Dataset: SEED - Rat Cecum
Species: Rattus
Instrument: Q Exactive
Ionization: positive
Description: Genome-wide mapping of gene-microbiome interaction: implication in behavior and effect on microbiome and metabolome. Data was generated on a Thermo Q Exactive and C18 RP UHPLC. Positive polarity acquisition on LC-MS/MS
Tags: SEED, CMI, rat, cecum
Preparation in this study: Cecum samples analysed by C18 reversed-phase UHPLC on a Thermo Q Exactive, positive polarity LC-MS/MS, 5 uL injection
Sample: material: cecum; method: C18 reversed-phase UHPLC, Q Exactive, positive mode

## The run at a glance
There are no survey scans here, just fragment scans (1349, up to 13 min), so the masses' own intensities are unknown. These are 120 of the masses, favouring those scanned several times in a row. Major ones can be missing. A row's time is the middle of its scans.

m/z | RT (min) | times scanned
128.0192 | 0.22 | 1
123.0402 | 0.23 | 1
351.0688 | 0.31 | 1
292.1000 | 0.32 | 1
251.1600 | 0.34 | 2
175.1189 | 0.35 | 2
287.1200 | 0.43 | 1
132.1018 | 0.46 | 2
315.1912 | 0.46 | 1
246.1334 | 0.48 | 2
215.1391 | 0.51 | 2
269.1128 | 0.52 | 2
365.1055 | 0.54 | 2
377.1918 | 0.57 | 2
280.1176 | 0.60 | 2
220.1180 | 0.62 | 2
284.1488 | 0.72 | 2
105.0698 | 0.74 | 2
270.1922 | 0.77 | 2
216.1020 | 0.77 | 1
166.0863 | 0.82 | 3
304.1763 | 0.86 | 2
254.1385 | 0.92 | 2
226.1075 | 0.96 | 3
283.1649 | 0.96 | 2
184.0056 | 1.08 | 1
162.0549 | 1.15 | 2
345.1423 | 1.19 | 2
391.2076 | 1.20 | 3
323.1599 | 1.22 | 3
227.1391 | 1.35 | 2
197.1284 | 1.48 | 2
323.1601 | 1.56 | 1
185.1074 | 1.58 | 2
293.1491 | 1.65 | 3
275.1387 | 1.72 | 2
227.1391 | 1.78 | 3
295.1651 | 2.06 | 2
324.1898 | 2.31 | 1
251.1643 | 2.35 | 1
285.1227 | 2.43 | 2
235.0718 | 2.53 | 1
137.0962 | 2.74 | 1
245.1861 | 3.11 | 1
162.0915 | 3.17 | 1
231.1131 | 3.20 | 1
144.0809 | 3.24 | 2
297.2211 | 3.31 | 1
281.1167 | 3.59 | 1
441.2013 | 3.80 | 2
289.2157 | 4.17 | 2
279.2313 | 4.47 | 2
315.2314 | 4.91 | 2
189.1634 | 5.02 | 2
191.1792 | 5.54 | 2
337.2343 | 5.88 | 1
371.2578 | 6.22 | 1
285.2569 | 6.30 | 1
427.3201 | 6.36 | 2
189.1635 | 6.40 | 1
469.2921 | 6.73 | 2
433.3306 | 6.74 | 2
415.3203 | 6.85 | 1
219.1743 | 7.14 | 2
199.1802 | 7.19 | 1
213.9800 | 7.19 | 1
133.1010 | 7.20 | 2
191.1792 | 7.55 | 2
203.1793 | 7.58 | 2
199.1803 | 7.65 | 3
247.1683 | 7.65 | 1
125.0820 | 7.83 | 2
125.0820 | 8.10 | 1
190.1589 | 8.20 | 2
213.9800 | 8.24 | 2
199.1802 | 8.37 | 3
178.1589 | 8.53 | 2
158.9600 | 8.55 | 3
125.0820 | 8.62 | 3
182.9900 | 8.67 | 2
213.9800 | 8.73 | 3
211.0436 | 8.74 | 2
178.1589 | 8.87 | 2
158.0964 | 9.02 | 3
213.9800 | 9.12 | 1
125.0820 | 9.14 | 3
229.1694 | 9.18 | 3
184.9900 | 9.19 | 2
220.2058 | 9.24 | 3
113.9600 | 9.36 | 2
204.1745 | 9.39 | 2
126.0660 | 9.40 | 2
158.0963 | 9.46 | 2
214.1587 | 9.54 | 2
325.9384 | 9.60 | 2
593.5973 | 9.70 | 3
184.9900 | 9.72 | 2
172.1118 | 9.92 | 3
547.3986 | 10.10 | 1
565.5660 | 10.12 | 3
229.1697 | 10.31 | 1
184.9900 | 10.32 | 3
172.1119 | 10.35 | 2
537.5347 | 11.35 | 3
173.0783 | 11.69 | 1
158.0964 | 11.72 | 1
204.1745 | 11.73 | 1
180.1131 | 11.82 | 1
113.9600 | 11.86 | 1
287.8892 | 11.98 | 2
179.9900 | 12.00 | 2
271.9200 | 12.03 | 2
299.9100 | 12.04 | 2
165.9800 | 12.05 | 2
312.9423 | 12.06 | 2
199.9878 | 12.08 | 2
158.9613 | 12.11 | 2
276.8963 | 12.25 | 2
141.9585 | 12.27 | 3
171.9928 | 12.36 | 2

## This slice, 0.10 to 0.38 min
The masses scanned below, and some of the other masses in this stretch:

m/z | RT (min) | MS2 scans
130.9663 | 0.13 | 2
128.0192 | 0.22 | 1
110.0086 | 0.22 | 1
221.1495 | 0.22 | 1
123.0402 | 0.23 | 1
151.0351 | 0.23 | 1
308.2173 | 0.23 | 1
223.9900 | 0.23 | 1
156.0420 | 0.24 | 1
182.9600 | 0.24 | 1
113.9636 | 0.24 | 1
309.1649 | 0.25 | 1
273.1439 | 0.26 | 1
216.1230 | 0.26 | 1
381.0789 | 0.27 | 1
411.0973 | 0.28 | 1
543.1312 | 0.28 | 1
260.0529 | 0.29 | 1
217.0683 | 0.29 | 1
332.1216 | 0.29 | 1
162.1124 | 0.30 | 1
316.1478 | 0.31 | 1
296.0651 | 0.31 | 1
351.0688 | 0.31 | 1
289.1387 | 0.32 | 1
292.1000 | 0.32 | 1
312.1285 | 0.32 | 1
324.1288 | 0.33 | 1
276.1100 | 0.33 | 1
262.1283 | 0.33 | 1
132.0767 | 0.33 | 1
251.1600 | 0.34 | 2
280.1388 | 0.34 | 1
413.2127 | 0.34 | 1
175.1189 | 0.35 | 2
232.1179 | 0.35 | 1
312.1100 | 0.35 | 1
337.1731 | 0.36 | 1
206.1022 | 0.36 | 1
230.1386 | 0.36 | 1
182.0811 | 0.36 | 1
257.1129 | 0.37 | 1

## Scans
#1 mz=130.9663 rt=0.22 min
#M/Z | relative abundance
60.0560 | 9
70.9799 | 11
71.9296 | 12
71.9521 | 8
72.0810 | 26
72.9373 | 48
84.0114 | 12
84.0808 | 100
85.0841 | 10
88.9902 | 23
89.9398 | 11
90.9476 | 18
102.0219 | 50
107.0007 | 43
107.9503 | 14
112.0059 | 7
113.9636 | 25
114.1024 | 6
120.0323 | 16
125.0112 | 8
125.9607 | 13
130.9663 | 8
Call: Likely iron adduct ion: FeC2H5NO2+.

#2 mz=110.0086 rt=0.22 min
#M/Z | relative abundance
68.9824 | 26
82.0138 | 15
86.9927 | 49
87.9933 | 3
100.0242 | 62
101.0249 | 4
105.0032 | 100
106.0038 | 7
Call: Likely magnesium adduct ion: MgC3H4NO2+.

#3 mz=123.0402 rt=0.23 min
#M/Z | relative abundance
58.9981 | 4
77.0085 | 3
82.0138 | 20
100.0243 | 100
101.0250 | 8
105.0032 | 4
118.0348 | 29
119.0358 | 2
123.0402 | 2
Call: Likely magnesium adduct ion: MgC4H7N2O+.

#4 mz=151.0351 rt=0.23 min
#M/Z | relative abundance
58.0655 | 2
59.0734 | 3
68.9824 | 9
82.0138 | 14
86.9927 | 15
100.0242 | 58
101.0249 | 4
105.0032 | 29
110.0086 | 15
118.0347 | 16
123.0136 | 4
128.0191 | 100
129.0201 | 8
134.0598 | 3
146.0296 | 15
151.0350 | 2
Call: Likely magnesium adduct ion: MgC5H7N2O2+.

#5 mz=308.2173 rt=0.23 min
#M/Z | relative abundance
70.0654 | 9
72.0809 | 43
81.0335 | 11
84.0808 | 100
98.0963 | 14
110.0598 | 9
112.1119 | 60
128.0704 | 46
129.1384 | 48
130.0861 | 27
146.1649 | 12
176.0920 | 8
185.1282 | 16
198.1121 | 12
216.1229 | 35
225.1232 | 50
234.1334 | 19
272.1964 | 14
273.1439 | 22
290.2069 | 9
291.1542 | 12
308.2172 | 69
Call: Likely formula C13H29N3O5 ([M+H]+, ion C13H30N3O5+). This scan alone may not settle the call.
Assigned peaks:
- 308.2172 precursor
- 290.2069 C13H28N3O4+
- 272.1964 C13H26N3O3+
- 234.1334 C10H20NO5+
- 216.1229 C10H18NO4+
- 198.1121 C10H16NO3+
- 176.0920 C7H14NO4+
- 146.1649 C7H20N3+
- 130.0861 C6H12NO2+
- 129.1384 C7H17N2+
- 128.0704 C6H10NO2+
- 112.1119 C7H14N+
- 110.0598 C6H8NO+
- 98.0963 C6H12N+
- 84.0808 C5H10N+
- 81.0335 C5H5O+
- 72.0809 C4H10N+
- 70.0654 C4H8N+

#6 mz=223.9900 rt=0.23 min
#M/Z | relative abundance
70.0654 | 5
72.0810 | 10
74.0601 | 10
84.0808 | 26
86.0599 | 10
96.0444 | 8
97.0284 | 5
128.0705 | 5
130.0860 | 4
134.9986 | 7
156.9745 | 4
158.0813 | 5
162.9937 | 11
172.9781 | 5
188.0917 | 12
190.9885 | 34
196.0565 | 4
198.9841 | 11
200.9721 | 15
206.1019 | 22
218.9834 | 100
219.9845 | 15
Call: Not annotated.

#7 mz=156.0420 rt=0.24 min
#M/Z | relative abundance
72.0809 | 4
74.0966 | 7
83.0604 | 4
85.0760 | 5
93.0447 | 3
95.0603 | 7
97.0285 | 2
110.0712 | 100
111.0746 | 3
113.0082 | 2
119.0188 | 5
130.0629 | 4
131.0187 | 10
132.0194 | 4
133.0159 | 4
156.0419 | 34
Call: Reads as inorganic or metal-containing ion. This scan alone may not settle the call.

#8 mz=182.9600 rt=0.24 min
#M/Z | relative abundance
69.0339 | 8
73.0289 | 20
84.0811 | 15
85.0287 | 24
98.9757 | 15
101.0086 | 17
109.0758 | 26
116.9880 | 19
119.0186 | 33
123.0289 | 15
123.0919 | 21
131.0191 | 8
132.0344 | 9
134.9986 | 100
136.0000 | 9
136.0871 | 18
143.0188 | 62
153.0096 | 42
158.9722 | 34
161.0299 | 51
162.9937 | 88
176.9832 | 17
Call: Not annotated.

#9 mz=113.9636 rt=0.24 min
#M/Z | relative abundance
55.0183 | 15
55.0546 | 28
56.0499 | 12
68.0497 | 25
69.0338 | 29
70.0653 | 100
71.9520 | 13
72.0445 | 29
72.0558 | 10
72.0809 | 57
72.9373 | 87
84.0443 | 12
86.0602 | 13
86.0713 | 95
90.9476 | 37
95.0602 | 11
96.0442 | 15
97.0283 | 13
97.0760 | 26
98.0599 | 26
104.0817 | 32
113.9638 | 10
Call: Likely iron adduct ion: FeC2H4NO+.

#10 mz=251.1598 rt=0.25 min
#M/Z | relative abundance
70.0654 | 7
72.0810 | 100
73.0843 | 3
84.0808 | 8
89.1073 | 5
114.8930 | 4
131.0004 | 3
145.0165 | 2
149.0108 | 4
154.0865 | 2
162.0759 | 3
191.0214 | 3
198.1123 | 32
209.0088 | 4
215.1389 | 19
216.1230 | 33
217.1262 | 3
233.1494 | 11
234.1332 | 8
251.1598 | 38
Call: Likely formula C10H22N2O5 ([M+H]+, ion C10H23N2O5+).
Possible structures for C10H22N2O5 [M+H]+ (probability):
- 0.05 NCCCCNCC(=O)C(O)C(O)C(O)CO (in silico)
- 0.04 NCCCCNC1C(O)OC(CO)C(O)C1O (in silico)
- 0.04 NCCCCNCC1(O)OC(CO)C(O)C1O (in silico)
- 0.03 NCCCCNC(C=O)C(O)C(O)C(O)CO (in silico)
- 0.84 none of these
Assigned peaks:
- 251.1598 precursor
- 234.1332 C10H20NO5+
- 233.1494 C10H21N2O4+
- 216.1230 C10H18NO4+
- 215.1389 C10H19N2O3+
- 198.1123 C10H16NO3+
- 89.1073 C4H13N2+
- 84.0808 C5H10N+
- 72.0810 C4H10N+
- 70.0654 C4H8N+

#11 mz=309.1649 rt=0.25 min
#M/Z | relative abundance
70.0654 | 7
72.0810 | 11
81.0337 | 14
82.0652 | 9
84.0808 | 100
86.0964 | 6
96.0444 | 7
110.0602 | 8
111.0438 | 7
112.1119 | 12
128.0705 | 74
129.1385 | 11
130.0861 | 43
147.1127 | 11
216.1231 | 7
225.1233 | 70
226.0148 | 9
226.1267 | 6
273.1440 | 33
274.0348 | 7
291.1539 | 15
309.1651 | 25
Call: Tentative: fructosyl-lysine (C12H24N2O7, [M+H]+), NC(CCCCNCC(=O)C(O)C(O)C(O)CO)C(=O)O, or a close isomer.
Assigned peaks:
- 309.1651 precursor
- 291.1539 C12H23N2O6+
- 273.1440 C12H21N2O5+
- 225.1233 C11H17N2O3+
- 147.1127 C6H15N2O2+
- 130.0861 C6H12NO2+
- 128.0705 C6H10NO2+
- 111.0438 C6H7O2+
- 110.0602 C6H8NO+
- 96.0444 C5H6NO+
- 86.0964 C5H12N+
- 84.0808 C5H10N+
- 82.0652 C5H8N+
- 81.0337 C5H5O+

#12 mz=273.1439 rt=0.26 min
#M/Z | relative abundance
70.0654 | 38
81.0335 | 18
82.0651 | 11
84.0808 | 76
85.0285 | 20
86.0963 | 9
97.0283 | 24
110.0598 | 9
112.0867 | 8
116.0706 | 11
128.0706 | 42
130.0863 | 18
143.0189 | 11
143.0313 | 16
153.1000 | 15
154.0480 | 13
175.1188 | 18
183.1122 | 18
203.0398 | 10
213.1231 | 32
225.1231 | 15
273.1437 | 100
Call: Comes out with scan 11, and together they fit one molecule, C12H24N2O7, as [M+H]+ there and [M+H-2H2O]+ here. That would make the ion C12H21N2O5+.
Assigned peaks:
- 273.1437 precursor
- 225.1231 C11H17N2O3+
- 213.1231 C10H17N2O3+
- 183.1122 C9H15N2O2+
- 130.0863 C6H12NO2+
- 128.0706 C6H10NO2+
- 116.0706 C5H10NO2+
- 110.0598 C6H8NO+
- 97.0283 C5H5O2+
- 86.0963 C5H12N+
- 85.0285 C4H5O2+
- 84.0808 C5H10N+
- 82.0651 C5H8N+
- 81.0335 C5H5O+
- 70.0654 C4H8N+

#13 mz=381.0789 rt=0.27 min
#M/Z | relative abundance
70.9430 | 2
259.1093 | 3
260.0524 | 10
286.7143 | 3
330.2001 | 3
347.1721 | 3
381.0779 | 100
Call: Reads as inorganic or metal-containing ion. This scan alone may not settle the call.

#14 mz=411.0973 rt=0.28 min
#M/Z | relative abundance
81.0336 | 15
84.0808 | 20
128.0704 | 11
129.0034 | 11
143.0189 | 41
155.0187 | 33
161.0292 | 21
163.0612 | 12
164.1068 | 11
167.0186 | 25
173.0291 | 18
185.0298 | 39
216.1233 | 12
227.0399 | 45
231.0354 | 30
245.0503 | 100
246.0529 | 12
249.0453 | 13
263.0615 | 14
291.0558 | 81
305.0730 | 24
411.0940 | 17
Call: Neutral losses: C6H10O5 to 249.0453, C6H12O6 to 231.0354. Small ions: 164.1068 C10H14NO+, 128.0704 C6H10NO2+, 84.0808 C5H10N+, 81.0336 C5H5O+. Often a marker: 84.0808 (lysine or pipecolate immonium); isomers are possible.

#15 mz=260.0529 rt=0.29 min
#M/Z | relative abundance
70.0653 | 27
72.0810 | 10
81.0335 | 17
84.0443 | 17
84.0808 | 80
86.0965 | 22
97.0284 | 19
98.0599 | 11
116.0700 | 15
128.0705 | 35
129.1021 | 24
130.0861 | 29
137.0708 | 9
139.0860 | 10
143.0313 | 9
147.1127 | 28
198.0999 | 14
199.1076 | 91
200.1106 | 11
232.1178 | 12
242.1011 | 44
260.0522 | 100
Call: Tentative composition C11H11NNaO5+. Another ion of the same compound would help confirm this.

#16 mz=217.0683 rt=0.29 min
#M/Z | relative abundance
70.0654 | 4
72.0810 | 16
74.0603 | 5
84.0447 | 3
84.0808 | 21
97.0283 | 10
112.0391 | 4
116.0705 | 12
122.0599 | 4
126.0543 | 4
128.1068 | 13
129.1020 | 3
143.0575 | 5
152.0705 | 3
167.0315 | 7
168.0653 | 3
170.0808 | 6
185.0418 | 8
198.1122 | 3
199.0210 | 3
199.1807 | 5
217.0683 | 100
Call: Neutral losses: CH4O to 185.0418. Small ions: 152.0705 C8H10NO2+, 122.0599 C7H8NO+, 112.0391 C5H6NO2+, 84.0447 C4H6NO+, 74.0603 C3H8NO+, 70.0654 C4H8N+. Often a marker: 84.0447 (glutamate or glutamine fragment), 70.0654 (proline immonium); isomers are possible.

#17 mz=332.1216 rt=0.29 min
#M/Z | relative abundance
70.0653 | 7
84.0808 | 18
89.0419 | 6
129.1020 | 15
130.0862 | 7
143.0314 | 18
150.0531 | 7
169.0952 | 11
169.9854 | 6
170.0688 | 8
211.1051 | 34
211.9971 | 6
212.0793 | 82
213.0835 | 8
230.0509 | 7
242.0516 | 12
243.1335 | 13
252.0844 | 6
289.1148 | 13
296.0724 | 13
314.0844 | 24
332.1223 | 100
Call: Neutral losses: HNCO to 289.1148, C6H10O5 to 170.0688. Small ions: 130.0862 C6H12NO2+, 129.1020 C6H13N2O+, 84.0808 C5H10N+, 70.0653 C4H8N+. Often a marker: 84.0808 (lysine or pipecolate immonium); isomers are possible.

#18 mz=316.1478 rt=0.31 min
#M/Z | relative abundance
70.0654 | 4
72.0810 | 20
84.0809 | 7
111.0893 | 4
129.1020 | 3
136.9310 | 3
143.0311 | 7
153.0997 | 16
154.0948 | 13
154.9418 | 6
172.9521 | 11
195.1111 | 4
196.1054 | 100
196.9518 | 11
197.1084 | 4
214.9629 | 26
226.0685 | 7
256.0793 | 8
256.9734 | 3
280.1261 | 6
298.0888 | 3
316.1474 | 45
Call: Neutral losses: C6H10O5 to 154.0948. Small ions: 84.0809 C5H10N+, 72.0810 C4H10N+.

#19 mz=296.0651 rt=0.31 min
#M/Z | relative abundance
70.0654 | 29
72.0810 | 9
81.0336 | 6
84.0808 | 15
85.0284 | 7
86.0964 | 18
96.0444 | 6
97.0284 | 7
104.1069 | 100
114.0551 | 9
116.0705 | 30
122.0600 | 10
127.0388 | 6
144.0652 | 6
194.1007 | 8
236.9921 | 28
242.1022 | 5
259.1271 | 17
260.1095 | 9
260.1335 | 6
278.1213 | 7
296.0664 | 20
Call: [M+K]+ of C8H20NO6P, probably Glycero-3-phosphocholine, C[N+](C)(C)CCOP(=O)([O-])OCC(O)CO. This scan alone may not settle the call.
Possible structures for C8H20NO6P [M+K]+ (probability):
- 0.81 Glycero-3-phosphocholine, C[N+](C)(C)CCOP(=O)([O-])OCC(O)CO
- 0.19 none of these
Assigned peaks:
- 296.0664 precursor
- 236.9921 C5H11KO6P+ from *CCOP(=O)([O-])OCC(O)CO
- 144.0652 C6H10NO3+
- 127.0388 C6H7O3+
- 122.0600 C7H8NO+
- 116.0705 C5H10NO2+
- 114.0551 C5H8NO2+
- 104.1069 C5H14NO+ choline
- 97.0284 C5H5O2+
- 96.0444 C5H6NO+
- 86.0964 C5H12N+
- 85.0284 C4H5O2+
- 84.0808 C5H10N+
- 81.0336 C5H5O+
- 72.0810 C4H10N+
- 70.0654 C4H8N+

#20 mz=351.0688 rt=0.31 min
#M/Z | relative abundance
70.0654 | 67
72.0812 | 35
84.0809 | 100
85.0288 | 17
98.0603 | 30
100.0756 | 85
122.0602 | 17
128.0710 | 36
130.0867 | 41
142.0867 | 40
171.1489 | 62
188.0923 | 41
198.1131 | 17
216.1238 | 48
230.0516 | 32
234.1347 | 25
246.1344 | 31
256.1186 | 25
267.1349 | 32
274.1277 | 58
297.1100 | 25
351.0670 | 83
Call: Small ions: 142.0867 C7H12NO2+, 130.0867 C6H12NO2+, 128.0710 C6H10NO2+, 122.0602 C7H8NO+, 100.0756 C5H10NO+, 98.0603 C5H8NO+, 85.0288 C4H5O2+, 84.0809 C5H10N+, 72.0812 C4H10N+, 70.0654 C4H8N+. Often a marker: 84.0809 (lysine or pipecolate immonium), 70.0654 (proline immonium); isomers are possible.

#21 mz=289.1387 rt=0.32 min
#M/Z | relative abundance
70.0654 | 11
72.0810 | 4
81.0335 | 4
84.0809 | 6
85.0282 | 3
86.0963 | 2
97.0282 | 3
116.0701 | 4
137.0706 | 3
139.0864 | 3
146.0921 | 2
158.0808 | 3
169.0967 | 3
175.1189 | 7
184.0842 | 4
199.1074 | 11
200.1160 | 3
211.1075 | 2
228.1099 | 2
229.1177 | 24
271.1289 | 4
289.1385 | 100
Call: Tentative composition C12H21N2O6+.
Assigned peaks:
- 289.1385 precursor
- 271.1289 C12H19N2O5+
- 229.1177 C10H17N2O4+
- 228.1099 C10H16N2O4+•
- 211.1075 C10H15N2O3+
- 199.1074 C9H15N2O3+
- 184.0842 C8H12N2O3+•
- 169.0967 C8H13N2O2+
- 158.0808 C7H12NO3+
- 139.0864 C7H11N2O+
- 137.0706 C7H9N2O+
- 116.0701 C5H10NO2+
- 97.0282 C5H5O2+
- 86.0963 C5H12N+
- 85.0282 C4H5O2+
- 84.0809 C5H10N+
- 81.0335 C5H5O+
- 72.0810 C4H10N+
- 70.0654 C4H8N+

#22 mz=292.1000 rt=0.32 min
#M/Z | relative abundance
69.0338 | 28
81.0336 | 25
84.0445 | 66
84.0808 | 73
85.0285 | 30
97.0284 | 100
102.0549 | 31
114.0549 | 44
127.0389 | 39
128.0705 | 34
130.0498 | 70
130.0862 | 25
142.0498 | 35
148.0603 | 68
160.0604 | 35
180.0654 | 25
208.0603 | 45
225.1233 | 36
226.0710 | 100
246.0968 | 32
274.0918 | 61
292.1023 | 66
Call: Tentative composition C11H18NO8+.
Assigned peaks:
- 292.1023 precursor
- 274.0918 C11H16NO7+
- 246.0968 C10H16NO6+
- 226.0710 C10H12NO5+
- 208.0603 C10H10NO4+
- 180.0654 C9H10NO3+
- 160.0604 C6H10NO4+
- 148.0603 C5H10NO4+
- 142.0498 C6H8NO3+
- 130.0862 C6H12NO2+
- 130.0498 C5H8NO3+
- 128.0705 C6H10NO2+
- 127.0389 C6H7O3+
- 114.0549 C5H8NO2+
- 102.0549 C4H8NO2+
- 97.0284 C5H5O2+
- 85.0285 C4H5O2+
- 84.0808 C5H10N+
- 84.0445 C4H6NO+
- 81.0336 C5H5O+
- 69.0338 C4H5O+

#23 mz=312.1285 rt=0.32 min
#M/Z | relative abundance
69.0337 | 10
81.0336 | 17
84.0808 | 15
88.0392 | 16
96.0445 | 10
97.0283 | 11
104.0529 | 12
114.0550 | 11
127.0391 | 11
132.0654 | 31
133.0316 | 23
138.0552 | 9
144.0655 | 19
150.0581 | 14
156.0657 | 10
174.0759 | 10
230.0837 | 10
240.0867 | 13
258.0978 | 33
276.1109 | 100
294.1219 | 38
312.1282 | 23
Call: Likely formula C11H21NO9 ([M+H]+, ion C11H22NO9+).

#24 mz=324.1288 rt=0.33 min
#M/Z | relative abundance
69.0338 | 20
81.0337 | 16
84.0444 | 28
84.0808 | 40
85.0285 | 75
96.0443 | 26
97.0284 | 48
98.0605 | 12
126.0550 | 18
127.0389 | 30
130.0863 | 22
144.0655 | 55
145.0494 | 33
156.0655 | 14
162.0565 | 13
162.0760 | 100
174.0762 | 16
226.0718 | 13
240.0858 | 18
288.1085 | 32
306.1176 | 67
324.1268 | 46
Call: Composition C12H22NO9+; not identified further.
Assigned peaks:
- 324.1268 precursor
- 306.1176 C12H20NO8+
- 288.1085 C12H18NO7+
- 240.0858 C11H14NO5+
- 226.0718 C10H12NO5+
- 174.0762 C7H12NO4+
- 162.0760 C6H12NO4+
- 156.0655 C7H10NO3+
- 145.0494 C6H9O4+
- 144.0655 C6H10NO3+
- 130.0863 C6H12NO2+
- 127.0389 C6H7O3+
- 126.0550 C6H8NO2+
- 98.0605 C5H8NO+
- 97.0284 C5H5O2+
- 96.0443 C5H6NO+
- 85.0285 C4H5O2+
- 84.0808 C5H10N+
- 84.0444 C4H6NO+
- 81.0337 C5H5O+
- 69.0338 C4H5O+

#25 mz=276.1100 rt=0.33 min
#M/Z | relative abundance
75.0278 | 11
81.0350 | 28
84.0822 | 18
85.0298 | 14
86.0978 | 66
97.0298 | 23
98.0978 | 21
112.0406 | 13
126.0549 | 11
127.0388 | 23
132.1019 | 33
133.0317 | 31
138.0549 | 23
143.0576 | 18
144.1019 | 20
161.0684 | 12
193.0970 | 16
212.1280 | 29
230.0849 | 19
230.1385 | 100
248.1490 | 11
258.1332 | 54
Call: Small ions: 144.1019 C7H14NO2+, 138.0549 C7H8NO2+, 132.1019 C6H14NO2+, 127.0388 C6H7O3+, 126.0549 C6H8NO2+.

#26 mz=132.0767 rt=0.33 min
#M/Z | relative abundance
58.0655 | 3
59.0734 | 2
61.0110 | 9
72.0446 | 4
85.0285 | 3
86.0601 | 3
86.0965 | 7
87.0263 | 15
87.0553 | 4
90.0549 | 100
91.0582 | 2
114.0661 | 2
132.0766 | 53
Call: [M+H]+ of C4H9N3O2, probably Creatine, CN(CC(=O)O)C(=N)N. Likely class: Carboxylic acids and derivatives.
Possible structures for C4H9N3O2 [M+H]+ (probability):
- 0.81 Creatine, CN(CC(=O)O)C(=N)N
- 0.19 none of these
Assigned peaks:
- 132.0766 precursor
- 90.0549 C3H8NO2+
- 72.0446 C3H6NO+

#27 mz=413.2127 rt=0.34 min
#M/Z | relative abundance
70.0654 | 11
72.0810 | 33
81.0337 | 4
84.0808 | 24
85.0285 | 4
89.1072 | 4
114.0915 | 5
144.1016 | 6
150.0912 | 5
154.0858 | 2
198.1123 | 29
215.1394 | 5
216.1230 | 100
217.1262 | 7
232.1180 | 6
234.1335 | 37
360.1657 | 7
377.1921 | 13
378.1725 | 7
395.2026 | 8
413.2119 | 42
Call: Likely formula C16H32N2O10 ([M+H]+, ion C16H33N2O10+).
Assigned peaks:
- 413.2119 precursor
- 395.2026 C16H31N2O9+
- 377.1921 C16H29N2O8+
- 360.1657 C16H26NO8+
- 234.1335 C10H20NO5+
- 232.1180 C10H18NO5+
- 216.1230 C10H18NO4+
- 215.1394 C10H19N2O3+
- 198.1123 C10H16NO3+
- 150.0912 C9H12NO+
- 144.1016 C7H14NO2+
- 114.0915 C6H12NO+
- 89.1072 C4H13N2+
- 84.0808 C5H10N+
- 81.0337 C5H5O+
- 72.0810 C4H10N+
- 70.0654 C4H8N+

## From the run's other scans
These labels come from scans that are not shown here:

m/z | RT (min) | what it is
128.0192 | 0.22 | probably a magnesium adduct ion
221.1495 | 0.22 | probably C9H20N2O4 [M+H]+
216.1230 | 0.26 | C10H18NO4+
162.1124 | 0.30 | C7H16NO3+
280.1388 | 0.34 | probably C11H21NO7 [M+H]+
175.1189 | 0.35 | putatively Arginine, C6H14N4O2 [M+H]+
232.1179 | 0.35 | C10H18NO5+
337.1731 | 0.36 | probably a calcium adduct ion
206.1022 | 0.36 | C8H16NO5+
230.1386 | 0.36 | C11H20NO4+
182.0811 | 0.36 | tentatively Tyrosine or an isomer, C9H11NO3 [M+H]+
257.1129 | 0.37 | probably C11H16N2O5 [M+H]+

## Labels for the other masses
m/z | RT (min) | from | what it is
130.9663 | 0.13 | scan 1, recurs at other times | probably an iron adduct ion (perhaps background, or a peak's tail)
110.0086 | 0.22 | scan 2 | probably a magnesium adduct ion
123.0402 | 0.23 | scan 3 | probably a magnesium adduct ion
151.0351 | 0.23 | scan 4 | probably a magnesium adduct ion
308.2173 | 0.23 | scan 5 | probably C13H29N3O5 [M+H]+
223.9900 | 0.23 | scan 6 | not assigned
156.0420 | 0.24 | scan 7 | probably an inorganic or metal-containing ion
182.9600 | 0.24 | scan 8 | not assigned
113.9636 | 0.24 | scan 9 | probably an iron adduct ion
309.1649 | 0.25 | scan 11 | tentatively fructosyl-lysine or an isomer, C12H24N2O7 [M+H]+
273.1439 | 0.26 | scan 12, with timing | probably [M+H-2H2O]+ of the molecule that gives 309.1649 (tentatively fructosyl-lysine or an isomer)
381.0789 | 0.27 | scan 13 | probably an inorganic or metal-containing ion
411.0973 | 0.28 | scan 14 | not assigned
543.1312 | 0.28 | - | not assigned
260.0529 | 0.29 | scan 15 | tentatively C11H11NNaO5+
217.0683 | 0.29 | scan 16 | not assigned
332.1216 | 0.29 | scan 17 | not assigned
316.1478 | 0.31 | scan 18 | not assigned
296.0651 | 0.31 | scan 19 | likely Glycero-3-phosphocholine, C8H20NO6P [M+K]+
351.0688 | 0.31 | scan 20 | not assigned
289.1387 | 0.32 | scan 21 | tentatively C12H21N2O6+
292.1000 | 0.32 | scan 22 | tentatively C11H18NO8+
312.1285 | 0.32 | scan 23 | probably C11H21NO9 [M+H]+
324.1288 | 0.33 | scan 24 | C12H22NO9+
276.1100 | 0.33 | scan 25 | not assigned
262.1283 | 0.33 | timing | probably [M+H-H2O]+ of the molecule that gives 280.1388 (C11H21NO7)
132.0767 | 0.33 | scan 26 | likely Creatine, C4H9N3O2 [M+H]+
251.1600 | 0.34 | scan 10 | probably C10H22N2O5 [M+H]+
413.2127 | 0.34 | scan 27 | probably C16H32N2O10 [M+H]+
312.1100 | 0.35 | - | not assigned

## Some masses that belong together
- At 0.25 min, 2 masses probably come from one molecule, tentatively fructosyl-lysine or an isomer (C12H24N2O7): 309.1649 [M+H]+ and 273.1439 [M+H-2H2O]+.
- At 0.34 min, 2 masses probably come from one molecule, C11H21NO7: 280.1388 [M+H]+ and 262.1283 [M+H-H2O]+.